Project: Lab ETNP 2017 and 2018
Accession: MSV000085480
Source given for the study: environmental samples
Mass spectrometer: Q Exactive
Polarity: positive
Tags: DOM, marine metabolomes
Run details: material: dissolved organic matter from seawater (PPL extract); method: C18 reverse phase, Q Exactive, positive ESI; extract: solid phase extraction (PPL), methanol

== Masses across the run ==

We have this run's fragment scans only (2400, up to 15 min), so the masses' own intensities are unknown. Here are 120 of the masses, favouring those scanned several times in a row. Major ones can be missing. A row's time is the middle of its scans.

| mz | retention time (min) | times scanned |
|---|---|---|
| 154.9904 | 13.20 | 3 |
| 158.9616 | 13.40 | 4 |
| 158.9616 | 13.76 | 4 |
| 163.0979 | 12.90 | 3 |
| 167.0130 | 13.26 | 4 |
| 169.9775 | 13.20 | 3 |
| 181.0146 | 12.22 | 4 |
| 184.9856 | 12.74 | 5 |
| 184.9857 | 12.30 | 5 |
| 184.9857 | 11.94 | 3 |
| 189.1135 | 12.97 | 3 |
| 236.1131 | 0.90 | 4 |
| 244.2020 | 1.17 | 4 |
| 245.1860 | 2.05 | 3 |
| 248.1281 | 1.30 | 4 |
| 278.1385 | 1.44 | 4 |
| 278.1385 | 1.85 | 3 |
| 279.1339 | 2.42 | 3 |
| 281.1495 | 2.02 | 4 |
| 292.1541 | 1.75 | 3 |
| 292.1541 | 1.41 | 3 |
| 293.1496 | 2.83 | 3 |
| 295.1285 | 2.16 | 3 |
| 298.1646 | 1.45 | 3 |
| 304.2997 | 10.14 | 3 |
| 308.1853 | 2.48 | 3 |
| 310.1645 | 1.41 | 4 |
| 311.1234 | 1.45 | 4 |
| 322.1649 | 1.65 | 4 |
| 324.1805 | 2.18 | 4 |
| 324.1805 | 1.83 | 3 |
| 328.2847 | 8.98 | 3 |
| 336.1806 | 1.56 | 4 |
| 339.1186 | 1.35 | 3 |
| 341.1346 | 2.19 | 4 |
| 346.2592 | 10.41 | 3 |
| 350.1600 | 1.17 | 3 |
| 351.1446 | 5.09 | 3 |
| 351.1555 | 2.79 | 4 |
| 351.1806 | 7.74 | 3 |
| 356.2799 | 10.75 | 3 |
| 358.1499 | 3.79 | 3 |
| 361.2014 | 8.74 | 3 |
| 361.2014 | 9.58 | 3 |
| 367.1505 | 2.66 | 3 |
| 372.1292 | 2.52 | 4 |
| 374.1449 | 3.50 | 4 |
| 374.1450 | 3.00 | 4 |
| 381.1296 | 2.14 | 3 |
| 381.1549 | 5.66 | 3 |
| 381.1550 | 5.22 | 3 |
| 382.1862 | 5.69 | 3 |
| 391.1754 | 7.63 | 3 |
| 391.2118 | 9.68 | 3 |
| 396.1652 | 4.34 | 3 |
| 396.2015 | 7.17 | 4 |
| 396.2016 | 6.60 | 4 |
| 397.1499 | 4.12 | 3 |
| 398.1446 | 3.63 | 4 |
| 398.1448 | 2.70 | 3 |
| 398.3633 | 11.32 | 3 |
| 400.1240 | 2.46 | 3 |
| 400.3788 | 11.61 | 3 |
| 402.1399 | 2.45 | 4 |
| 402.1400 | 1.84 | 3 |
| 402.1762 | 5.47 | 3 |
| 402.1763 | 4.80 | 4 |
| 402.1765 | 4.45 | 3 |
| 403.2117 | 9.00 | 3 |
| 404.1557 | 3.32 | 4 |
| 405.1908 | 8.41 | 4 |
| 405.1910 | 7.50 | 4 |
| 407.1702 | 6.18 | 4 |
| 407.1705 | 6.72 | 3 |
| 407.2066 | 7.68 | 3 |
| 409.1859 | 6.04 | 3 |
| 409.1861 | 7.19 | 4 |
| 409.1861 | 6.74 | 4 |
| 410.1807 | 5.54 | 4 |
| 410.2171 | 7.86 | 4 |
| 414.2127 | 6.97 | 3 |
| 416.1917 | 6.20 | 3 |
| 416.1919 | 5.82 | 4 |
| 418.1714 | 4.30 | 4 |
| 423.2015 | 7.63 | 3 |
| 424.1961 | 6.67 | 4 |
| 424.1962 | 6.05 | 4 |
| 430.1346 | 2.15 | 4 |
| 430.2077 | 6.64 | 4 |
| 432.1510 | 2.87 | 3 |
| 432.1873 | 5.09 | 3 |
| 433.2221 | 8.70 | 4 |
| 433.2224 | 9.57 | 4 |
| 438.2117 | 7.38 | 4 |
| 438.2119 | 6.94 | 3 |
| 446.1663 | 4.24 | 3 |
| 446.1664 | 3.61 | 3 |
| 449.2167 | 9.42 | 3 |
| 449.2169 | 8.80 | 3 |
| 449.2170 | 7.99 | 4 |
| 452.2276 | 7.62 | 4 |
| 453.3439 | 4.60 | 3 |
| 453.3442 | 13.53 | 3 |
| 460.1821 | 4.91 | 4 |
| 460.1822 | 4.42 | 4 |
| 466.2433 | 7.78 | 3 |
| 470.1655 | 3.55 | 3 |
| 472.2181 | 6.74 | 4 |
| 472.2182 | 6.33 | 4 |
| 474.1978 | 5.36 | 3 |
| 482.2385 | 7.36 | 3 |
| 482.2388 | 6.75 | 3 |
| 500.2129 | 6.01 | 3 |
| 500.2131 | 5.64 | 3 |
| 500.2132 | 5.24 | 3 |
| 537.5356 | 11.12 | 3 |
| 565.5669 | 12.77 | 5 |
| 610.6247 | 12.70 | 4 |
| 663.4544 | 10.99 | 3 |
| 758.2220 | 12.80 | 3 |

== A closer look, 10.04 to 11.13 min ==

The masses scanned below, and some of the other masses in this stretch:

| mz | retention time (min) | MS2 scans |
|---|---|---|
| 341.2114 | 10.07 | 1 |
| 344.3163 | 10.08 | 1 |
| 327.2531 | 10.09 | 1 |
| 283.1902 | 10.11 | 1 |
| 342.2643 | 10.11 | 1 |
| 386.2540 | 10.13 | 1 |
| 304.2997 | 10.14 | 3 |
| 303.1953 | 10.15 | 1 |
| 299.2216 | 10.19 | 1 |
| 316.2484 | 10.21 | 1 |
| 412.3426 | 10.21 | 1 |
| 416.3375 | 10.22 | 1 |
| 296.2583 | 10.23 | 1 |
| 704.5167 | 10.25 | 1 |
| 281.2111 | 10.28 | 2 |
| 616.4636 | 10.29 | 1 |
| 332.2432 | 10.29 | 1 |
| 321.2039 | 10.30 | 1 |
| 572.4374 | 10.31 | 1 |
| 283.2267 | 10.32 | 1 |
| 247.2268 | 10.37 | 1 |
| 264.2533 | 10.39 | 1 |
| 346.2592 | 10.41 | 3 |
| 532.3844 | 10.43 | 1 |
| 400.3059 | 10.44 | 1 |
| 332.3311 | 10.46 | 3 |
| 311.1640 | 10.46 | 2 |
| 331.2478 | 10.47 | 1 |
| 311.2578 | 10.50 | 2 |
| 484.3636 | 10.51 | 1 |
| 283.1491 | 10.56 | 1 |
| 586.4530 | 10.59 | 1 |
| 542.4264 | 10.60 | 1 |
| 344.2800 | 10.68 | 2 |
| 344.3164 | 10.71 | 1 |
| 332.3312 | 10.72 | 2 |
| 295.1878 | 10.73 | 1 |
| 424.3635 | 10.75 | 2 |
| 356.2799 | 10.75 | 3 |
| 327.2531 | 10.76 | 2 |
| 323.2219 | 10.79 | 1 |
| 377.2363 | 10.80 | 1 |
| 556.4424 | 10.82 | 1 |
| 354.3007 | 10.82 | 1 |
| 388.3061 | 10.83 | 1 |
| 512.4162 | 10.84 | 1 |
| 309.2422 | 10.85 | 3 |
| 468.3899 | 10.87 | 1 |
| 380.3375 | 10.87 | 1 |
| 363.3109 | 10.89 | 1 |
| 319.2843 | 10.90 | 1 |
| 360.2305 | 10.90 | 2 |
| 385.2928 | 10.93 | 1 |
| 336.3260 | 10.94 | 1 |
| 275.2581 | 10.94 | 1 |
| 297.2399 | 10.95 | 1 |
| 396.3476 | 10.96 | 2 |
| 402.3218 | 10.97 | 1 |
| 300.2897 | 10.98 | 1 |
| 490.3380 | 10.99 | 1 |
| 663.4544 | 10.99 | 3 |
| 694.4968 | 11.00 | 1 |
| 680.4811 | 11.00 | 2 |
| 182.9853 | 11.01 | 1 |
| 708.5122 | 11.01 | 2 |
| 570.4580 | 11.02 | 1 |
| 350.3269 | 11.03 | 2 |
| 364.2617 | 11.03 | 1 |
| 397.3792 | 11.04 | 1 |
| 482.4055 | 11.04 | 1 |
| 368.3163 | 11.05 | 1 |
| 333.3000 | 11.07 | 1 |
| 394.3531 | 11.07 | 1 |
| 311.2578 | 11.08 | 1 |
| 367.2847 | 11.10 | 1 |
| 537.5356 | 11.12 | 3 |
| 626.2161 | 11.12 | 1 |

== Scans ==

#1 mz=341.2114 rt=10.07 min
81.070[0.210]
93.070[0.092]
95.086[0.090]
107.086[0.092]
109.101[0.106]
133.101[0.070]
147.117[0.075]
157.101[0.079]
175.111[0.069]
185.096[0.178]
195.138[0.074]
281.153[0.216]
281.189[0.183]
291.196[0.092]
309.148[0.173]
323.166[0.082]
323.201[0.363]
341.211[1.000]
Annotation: Assigned product ions: 323.201 C22H27O2+, 281.189 C20H25O+, 281.153 C19H21O2+, 185.096 C13H13O+, 109.101 C8H13+, 81.070 C6H9+. Composition C22H29O3+; not identified further. Estimated probability 1.00.

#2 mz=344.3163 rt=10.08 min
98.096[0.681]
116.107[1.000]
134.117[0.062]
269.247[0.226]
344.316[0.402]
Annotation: Fragments: 269.247 C17H33O2+, 116.107 C6H14NO+, 98.096 C6H12N+. Likely formula C20H41NO3 ([M+H]+, ion C20H42NO3+). Estimated probability 1.00. Class: Fatty Acyls.
Candidates for C20H41NO3 [M+H]+, with the chance of each:
N,N-bis(2-hydroxypropyl)tetradecanamide, CCCCCCCCCCCCCC(=O)N(CC(C)O)CC(C)O (0.26)
other (0.74)

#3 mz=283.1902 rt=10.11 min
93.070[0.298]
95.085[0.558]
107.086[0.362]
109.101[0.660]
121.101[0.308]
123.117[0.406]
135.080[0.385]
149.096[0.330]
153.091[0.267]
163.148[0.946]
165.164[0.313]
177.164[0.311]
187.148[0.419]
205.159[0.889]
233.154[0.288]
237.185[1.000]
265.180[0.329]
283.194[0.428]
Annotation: Likely formula C16H26O4 ([M+H]+, ion C16H27O4+). Estimated probability 0.93.

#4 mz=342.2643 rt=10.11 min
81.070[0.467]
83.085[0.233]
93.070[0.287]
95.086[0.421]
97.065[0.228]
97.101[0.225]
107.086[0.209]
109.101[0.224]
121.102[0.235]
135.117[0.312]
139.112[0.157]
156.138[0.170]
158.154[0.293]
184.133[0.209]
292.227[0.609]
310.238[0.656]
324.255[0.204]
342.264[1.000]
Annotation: Fragment formulas: 310.238 C18H32NO3+, 292.227 C18H30NO2+. Composition C19H36NO4+; not identified further. Estimated probability 0.99.

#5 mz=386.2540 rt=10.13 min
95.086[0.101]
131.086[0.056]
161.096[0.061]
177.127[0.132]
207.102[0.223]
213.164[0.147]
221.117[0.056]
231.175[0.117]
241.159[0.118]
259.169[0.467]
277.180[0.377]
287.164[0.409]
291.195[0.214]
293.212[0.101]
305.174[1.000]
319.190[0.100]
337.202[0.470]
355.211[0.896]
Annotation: Assigned product ions: 355.211 C19H31O6+, 305.174 C18H25O4+. Composition C20H36NO6+; not identified further. Estimated probability 1.00.

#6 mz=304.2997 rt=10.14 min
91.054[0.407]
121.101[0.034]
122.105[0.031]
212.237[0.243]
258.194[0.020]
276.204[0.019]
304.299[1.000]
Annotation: Composition C21H38N+; not identified further. Estimated probability 0.98.

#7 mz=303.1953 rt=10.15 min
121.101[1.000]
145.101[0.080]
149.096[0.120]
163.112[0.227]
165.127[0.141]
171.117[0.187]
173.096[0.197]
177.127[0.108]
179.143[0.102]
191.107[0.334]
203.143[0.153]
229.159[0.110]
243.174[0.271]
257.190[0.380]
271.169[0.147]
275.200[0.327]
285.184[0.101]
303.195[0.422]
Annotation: Composition C19H27O3+; not identified further. Estimated probability 0.99.

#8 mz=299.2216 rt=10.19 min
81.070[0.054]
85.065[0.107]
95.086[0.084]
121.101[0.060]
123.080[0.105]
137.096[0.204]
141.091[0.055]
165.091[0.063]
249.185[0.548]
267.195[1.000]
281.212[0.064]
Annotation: Fragment formulas: 267.195 C16H27O3+, 249.185 C16H25O2+, 137.096 C9H13O+, 123.080 C8H11O+, 95.086 C7H11+, 85.065 C5H9O+. Likely formula C17H30O4 ([M+H]+, ion C17H31O4+). Estimated probability 0.96.

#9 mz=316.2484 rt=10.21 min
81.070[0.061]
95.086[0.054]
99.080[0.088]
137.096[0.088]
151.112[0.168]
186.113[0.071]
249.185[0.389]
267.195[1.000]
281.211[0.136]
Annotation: Elutes with scan 8, and the two masses fit one molecule, C17H30O4, as [M+H]+ there and [M+NH4]+ here. That would make the ion C17H34NO4+.

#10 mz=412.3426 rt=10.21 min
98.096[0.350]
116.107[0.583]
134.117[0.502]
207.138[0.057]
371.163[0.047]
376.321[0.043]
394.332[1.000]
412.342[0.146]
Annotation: Fragments: 394.332 C24H44NO3+, 134.117 C6H16NO2+, 116.107 C6H14NO+, 98.096 C6H12N+. Composition C24H46NO4+; not identified further. Estimated probability 0.99.

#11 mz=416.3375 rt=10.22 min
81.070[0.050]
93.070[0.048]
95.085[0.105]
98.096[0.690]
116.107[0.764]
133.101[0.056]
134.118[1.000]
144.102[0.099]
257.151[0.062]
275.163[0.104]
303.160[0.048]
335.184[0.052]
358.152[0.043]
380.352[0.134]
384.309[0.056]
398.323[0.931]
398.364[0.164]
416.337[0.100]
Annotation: Composition C23H46NO5+; not identified further. Estimated probability 0.95.

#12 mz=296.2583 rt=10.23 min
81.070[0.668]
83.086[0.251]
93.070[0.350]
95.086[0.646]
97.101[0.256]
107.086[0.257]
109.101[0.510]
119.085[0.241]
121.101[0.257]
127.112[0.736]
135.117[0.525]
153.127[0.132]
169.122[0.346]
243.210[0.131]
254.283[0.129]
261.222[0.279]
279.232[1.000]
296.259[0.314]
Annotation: Composition C18H34NO2+; not identified further. Estimated probability 1.00.

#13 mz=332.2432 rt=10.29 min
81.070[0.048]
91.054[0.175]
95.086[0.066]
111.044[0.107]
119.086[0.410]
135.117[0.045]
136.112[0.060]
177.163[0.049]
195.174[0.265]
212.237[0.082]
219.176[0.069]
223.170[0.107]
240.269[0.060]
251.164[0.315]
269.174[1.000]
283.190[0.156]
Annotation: Likely formula C17H30O5 ([M+NH4]+, ion C17H34NO5+). Estimated probability 0.95.

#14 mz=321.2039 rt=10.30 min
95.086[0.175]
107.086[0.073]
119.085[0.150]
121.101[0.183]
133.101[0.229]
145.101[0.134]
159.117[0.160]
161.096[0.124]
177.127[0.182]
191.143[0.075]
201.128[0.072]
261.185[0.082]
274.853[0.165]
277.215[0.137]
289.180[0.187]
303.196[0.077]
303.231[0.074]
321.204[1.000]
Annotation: Composition C17H30NaO4+; not identified further. Estimated probability 0.91. Class: Fatty Acyls. Another ion of the same compound would help confirm this.

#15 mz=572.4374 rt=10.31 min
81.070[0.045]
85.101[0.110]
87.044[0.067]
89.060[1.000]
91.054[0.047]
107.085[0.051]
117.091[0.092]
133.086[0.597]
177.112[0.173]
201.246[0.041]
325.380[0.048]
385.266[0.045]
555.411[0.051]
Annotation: Likely formula C28H58O10 ([M+NH4]+, ion C28H62NO10+). Estimated probability 0.96.
Candidates for C28H58O10 [M+NH4]+, with the chance of each:
CCCCCCCCCCOCCOCCOCCOCCOCCOCCOCCOCCOCCO (0.48)
CC(C)CCCCCCCOCCOCCOCCOCCOCCOCCOCCOCCOCCO (0.05)
other (0.47)

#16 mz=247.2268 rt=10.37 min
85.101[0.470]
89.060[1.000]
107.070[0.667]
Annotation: [M+H]+ of C14H30O3; a weak lead is 2-(2-decoxyethoxy)ethanol, CCCCCCCCCCOCCOCCO or something close to it. Estimated probability 0.61. Class: Organooxygen compounds.

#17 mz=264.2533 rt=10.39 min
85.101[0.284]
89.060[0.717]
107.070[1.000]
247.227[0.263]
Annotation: Comes out with scan 16, and the two masses fit one molecule, C14H30O3, as [M+H]+ there and [M+NH4]+ here. So this ion is probably C14H34NO3+.
Candidates for C14H30O3 [M+NH4]+, with the chance of each:
2-(2-decoxyethoxy)ethanol, CCCCCCCCCCOCCOCCO (0.30)
2-[2-(8-methylnonoxy)ethoxy]ethanol, CC(C)CCCCCCCOCCOCCO (0.07)
other (0.63)

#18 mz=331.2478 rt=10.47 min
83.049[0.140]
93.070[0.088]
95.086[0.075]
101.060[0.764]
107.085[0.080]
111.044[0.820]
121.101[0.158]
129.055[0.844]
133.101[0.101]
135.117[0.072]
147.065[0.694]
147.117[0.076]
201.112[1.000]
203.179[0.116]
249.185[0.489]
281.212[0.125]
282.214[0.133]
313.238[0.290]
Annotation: Likely formula C18H34O5 ([M+H]+, ion C18H35O5+). Estimated probability 0.99.

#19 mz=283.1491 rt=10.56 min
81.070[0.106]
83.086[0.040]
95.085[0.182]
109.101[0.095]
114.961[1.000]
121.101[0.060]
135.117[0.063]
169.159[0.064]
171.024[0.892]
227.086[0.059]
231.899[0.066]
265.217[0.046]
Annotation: Assigned product ions: 171.024 C4H12O3PS+, 135.117 C10H15+, 114.961 H4O3PS+, 109.101 C8H13+, 95.085 C7H11+, 81.070 C6H9+. Likely formula C12H27O3PS ([M+H]+, ion C12H28O3PS+). Estimated probability 0.88.

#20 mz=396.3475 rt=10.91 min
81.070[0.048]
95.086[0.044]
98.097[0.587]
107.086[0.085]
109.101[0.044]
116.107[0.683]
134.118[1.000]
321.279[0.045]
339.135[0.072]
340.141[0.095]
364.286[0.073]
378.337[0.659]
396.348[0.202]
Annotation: Fragment formulas: 378.337 C24H44NO2+, 134.118 C6H16NO2+, 116.107 C6H14NO+. Likely formula C24H45NO3 ([M+H]+, ion C24H46NO3+). Estimated probability 0.97. Class: Fatty Acyls.

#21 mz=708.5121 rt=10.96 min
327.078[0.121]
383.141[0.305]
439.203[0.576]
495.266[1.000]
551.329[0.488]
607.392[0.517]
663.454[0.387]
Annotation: Neutral losses: C2H7N to 663.454. Tentative formulas, best first: C44H71NO4P+, score 0.16. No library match.

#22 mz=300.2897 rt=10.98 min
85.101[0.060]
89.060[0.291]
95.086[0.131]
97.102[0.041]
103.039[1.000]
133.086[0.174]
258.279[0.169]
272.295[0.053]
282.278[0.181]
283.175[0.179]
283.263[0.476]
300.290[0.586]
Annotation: Neutral losses: NH3 to 283.263, H2O to 282.278, C2H2O to 258.279. Composition C18H38NO2+; not identified further. May be an in-source fragment.

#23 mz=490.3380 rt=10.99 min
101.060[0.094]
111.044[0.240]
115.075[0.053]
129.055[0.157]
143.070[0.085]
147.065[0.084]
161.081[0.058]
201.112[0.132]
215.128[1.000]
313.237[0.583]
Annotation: Peaks explained: 313.237 C18H33O4+, 215.128 C11H19O4+, 129.055 C6H9O3+, 111.044 C6H7O2+. Composition C25H48NO8+; not identified further. Estimated probability 0.99.

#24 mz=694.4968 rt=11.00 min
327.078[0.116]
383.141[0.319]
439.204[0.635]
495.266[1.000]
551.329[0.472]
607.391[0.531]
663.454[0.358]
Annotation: Neutral losses: CH5N to 663.454. Tentative formulas, best first: C43H69NO4P+, score 0.15. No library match.

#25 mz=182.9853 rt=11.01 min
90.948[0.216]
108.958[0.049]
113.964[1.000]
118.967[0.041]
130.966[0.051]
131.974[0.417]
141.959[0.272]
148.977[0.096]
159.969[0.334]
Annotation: Reads as iron adduct ion (FeC5H7N2O2+). Estimated probability 0.91.

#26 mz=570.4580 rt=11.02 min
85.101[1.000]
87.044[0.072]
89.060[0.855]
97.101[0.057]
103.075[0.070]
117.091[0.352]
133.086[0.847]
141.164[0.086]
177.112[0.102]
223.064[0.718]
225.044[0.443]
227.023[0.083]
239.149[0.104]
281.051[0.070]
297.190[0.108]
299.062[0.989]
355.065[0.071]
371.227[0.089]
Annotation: Reads as siloxane background ion. Estimated probability 0.95.

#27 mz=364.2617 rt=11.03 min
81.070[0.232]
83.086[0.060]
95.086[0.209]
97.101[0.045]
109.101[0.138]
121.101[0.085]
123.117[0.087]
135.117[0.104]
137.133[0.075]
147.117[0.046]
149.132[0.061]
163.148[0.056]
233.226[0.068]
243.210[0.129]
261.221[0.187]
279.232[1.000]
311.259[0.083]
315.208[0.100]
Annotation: Small ions: 135.117 C10H15+, 123.117 C9H15+, 109.101 C8H13+, 95.086 C7H11+, 81.070 C6H9+. No confident formula. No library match.

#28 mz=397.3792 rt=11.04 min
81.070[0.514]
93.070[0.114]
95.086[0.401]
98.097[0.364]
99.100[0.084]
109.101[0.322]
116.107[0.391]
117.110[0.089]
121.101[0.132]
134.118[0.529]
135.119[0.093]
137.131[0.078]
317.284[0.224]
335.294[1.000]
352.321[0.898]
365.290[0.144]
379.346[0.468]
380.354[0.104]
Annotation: Neutral losses: C2H7N to 352.321. Best ion formula, uncertain: C24H49N2O2+. Estimated probability 0.57.

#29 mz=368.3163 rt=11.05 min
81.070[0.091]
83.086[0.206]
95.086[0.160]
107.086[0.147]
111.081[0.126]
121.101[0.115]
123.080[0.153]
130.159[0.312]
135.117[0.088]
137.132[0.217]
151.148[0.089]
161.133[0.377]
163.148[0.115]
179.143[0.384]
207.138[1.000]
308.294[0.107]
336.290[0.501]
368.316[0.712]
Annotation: Neutral losses: CH4O to 336.290, C2H4O2 to 308.294. Composition C22H42NO3+; not identified further. This scan alone may not settle the call. Estimated probability 0.90.

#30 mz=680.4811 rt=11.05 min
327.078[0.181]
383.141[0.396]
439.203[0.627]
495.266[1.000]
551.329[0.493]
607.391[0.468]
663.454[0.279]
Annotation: Neutral losses: NH3 to 663.454. Likely Tris(2,4-di-tert-butylphenyl)phosphate, CC(C)(C)c1ccc(OP(=O)(Oc2ccc(C(C)(C)C)cc2C(C)(C)C)Oc2ccc(C(C)(C)C)cc2C(C)(C)C)c(C(C)(C)C)c1 (C42H63O4P, [M+NH4]+). Estimated probability 0.84. Class: Organic phosphoric acids and derivatives.
Candidates for C42H63O4P [M+NH4]+, with the chance of each:
Tris(2,4-di-tert-butylphenyl)phosphate, CC(C)(C)c1ccc(OP(=O)(Oc2ccc(C(C)(C)C)cc2C(C)(C)C)Oc2ccc(C(C)(C)C)cc2C(C)(C)C)c(C(C)(C)C)c1 (0.84)
other (0.16)

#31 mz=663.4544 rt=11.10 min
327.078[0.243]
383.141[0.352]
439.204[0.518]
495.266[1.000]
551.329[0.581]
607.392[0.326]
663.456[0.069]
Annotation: Appears at about the same time as scan 30, and together they fit one molecule, C42H63O4P, as [M+NH4]+ there and [M+H]+ here. [M+H]+, C42H63O4P, CC(C)(C)c1ccc(OP(=O)(Oc2ccc(C(C)(C)C)cc2C(C)(C)C)Oc2ccc(C(C)(C)C)cc2C(C)(C)C)c(C(C)(C)C)c1, Tris(2,4-di-tert-butylphenyl)phosphate [level 2] Isomers are not excluded. Belongs to Organic acids and derivatives / Organic phosphoric acids and derivatives.

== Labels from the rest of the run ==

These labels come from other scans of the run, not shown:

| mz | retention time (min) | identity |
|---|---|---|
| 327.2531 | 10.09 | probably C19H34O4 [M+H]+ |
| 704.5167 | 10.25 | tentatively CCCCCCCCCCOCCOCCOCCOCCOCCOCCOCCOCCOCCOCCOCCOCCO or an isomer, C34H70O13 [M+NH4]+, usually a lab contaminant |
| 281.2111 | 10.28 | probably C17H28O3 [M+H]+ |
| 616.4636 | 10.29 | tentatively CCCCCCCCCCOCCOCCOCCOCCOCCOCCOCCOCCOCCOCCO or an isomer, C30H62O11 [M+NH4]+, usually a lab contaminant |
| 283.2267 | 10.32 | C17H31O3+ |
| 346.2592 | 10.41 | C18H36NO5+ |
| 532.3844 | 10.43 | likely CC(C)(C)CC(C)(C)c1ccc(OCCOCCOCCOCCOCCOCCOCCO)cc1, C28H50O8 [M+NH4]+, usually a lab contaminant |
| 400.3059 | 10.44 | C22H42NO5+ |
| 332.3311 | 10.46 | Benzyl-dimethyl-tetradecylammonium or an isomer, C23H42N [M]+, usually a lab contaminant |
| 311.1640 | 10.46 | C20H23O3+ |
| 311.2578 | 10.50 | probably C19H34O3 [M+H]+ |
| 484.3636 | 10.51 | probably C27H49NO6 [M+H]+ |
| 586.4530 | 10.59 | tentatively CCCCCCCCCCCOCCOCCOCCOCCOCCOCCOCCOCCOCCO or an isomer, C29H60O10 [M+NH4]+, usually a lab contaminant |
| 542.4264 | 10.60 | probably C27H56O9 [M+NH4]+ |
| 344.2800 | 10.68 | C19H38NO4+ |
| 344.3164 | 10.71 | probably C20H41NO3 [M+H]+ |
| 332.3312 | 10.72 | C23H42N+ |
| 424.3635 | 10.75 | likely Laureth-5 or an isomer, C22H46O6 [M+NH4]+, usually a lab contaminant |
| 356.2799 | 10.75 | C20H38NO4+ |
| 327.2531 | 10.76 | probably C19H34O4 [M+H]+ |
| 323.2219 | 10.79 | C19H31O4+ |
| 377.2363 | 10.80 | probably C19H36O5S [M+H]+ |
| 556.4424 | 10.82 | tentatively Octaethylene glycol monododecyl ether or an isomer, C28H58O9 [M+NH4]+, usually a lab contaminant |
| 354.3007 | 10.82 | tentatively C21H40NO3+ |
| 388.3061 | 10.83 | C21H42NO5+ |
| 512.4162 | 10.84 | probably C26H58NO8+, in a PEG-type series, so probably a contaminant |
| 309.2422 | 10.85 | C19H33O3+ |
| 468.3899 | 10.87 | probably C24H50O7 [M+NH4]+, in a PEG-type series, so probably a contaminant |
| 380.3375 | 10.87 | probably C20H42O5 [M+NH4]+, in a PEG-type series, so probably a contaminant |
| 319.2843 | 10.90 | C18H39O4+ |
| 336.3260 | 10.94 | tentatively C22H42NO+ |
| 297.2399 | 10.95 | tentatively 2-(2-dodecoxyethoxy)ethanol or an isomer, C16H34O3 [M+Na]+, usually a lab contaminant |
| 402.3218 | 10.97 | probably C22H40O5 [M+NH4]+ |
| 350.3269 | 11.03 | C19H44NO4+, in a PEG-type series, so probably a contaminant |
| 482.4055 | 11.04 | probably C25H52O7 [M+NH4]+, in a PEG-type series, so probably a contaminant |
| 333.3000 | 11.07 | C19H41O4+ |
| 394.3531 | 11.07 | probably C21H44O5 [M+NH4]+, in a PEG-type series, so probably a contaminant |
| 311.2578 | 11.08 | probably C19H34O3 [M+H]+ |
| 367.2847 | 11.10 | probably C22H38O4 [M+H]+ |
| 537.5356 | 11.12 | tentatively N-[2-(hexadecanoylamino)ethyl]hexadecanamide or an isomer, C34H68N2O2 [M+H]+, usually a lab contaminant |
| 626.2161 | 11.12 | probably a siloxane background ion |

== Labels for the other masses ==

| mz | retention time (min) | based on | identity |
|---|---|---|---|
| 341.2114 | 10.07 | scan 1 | C22H29O3+ |
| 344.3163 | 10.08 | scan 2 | probably C20H41NO3 [M+H]+ |
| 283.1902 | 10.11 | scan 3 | probably C16H26O4 [M+H]+ |
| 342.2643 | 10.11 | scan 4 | C19H36NO4+ |
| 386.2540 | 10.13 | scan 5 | C20H36NO6+ |
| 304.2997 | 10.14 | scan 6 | C21H38N+ |
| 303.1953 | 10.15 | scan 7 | C19H27O3+ |
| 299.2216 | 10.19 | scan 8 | probably C17H30O4 [M+H]+ |
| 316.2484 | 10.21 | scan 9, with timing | probably [M+NH4]+ of the molecule that gives 299.2216 (C17H30O4) |
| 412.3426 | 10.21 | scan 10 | C24H46NO4+ |
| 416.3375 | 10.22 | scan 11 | C23H46NO5+ |
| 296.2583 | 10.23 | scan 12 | C18H34NO2+ |
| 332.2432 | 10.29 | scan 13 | probably C17H30O5 [M+NH4]+ |
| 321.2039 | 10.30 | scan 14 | probably C17H30NaO4+ |
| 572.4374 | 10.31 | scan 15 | probably C28H58O10 [M+NH4]+ |
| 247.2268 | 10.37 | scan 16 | tentatively 2-(2-decoxyethoxy)ethanol or an isomer, C14H30O3 [M+H]+, usually a lab contaminant |
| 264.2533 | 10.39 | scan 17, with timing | probably [M+NH4]+ of the molecule that gives 247.2268 (tentatively 2-(2-decoxyethoxy)ethanol or an isomer), usually a lab contaminant |
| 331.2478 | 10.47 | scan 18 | probably C18H34O5 [M+H]+ |
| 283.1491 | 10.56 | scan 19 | probably C12H27O3PS [M+H]+ |
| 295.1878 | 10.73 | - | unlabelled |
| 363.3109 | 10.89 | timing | probably [M+H]+ of the molecule that gives 380.3375 (C20H42O5), in a PEG-type series, so probably a contaminant |
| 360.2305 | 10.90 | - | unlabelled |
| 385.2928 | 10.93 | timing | probably [M+Na]+ of the molecule that gives 380.3375 (C20H42O5), in a PEG-type series, so probably a contaminant |
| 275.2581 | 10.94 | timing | probably [M+H]+ of the molecule that gives 297.2399 (tentatively 2-(2-dodecoxyethoxy)ethanol or an isomer), usually a lab contaminant |
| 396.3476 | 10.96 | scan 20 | probably C24H45NO3 [M+H]+ |
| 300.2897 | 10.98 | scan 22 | probably C18H38NO2+ |
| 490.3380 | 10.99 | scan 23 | C25H48NO8+ |
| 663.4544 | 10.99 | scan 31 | putatively Tris(2,4-di-tert-butylphenyl)phosphate, C42H63O4P [M+H]+, usually a lab contaminant |
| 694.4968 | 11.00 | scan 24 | unlabelled |
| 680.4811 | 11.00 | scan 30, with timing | probably [M+NH4]+ of the molecule that gives 663.4544 (putatively Tris(2,4-di-tert-butylphenyl)phosphate), usually a lab contaminant |
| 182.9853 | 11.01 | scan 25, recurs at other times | probably an iron adduct ion (perhaps background, or a peak's tail) |
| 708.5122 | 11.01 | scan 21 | unlabelled |
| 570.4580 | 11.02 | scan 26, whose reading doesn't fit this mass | probably a PEG-type polymer or detergent, in a series with steps of C2H4O |
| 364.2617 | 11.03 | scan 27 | unlabelled |
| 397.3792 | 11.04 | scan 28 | tentatively C24H49N2O2+ |
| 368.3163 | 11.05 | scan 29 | probably C22H42NO3+ |

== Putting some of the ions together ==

- At 10.19 min, 2 masses probably come from one molecule, C17H30O4: 299.2216 [M+H]+ and 316.2484 [M+NH4]+.
- At 10.37 min, 2 masses probably come from one molecule, tentatively 2-(2-decoxyethoxy)ethanol or an isomer (C14H30O3), usually a lab contaminant: 247.2268 [M+H]+ and 264.2533 [M+NH4]+.
- At 10.87 min, 3 masses probably come from one molecule, C20H42O5, in a PEG-type series, so probably a contaminant: 380.3375 [M+NH4]+, 363.3109 [M+H]+ and 385.2928 [M+Na]+.
- At 10.95 min, 2 masses probably come from one molecule, tentatively 2-(2-dodecoxyethoxy)ethanol or an isomer (C16H34O3), usually a lab contaminant: 297.2399 [M+Na]+ and 275.2581 [M+H]+.
- At 10.99 min, 2 masses probably come from one molecule, putatively Tris(2,4-di-tert-butylphenyl)phosphate (C42H63O4P), usually a lab contaminant: 663.4544 [M+H]+ and 680.4811 [M+NH4]+.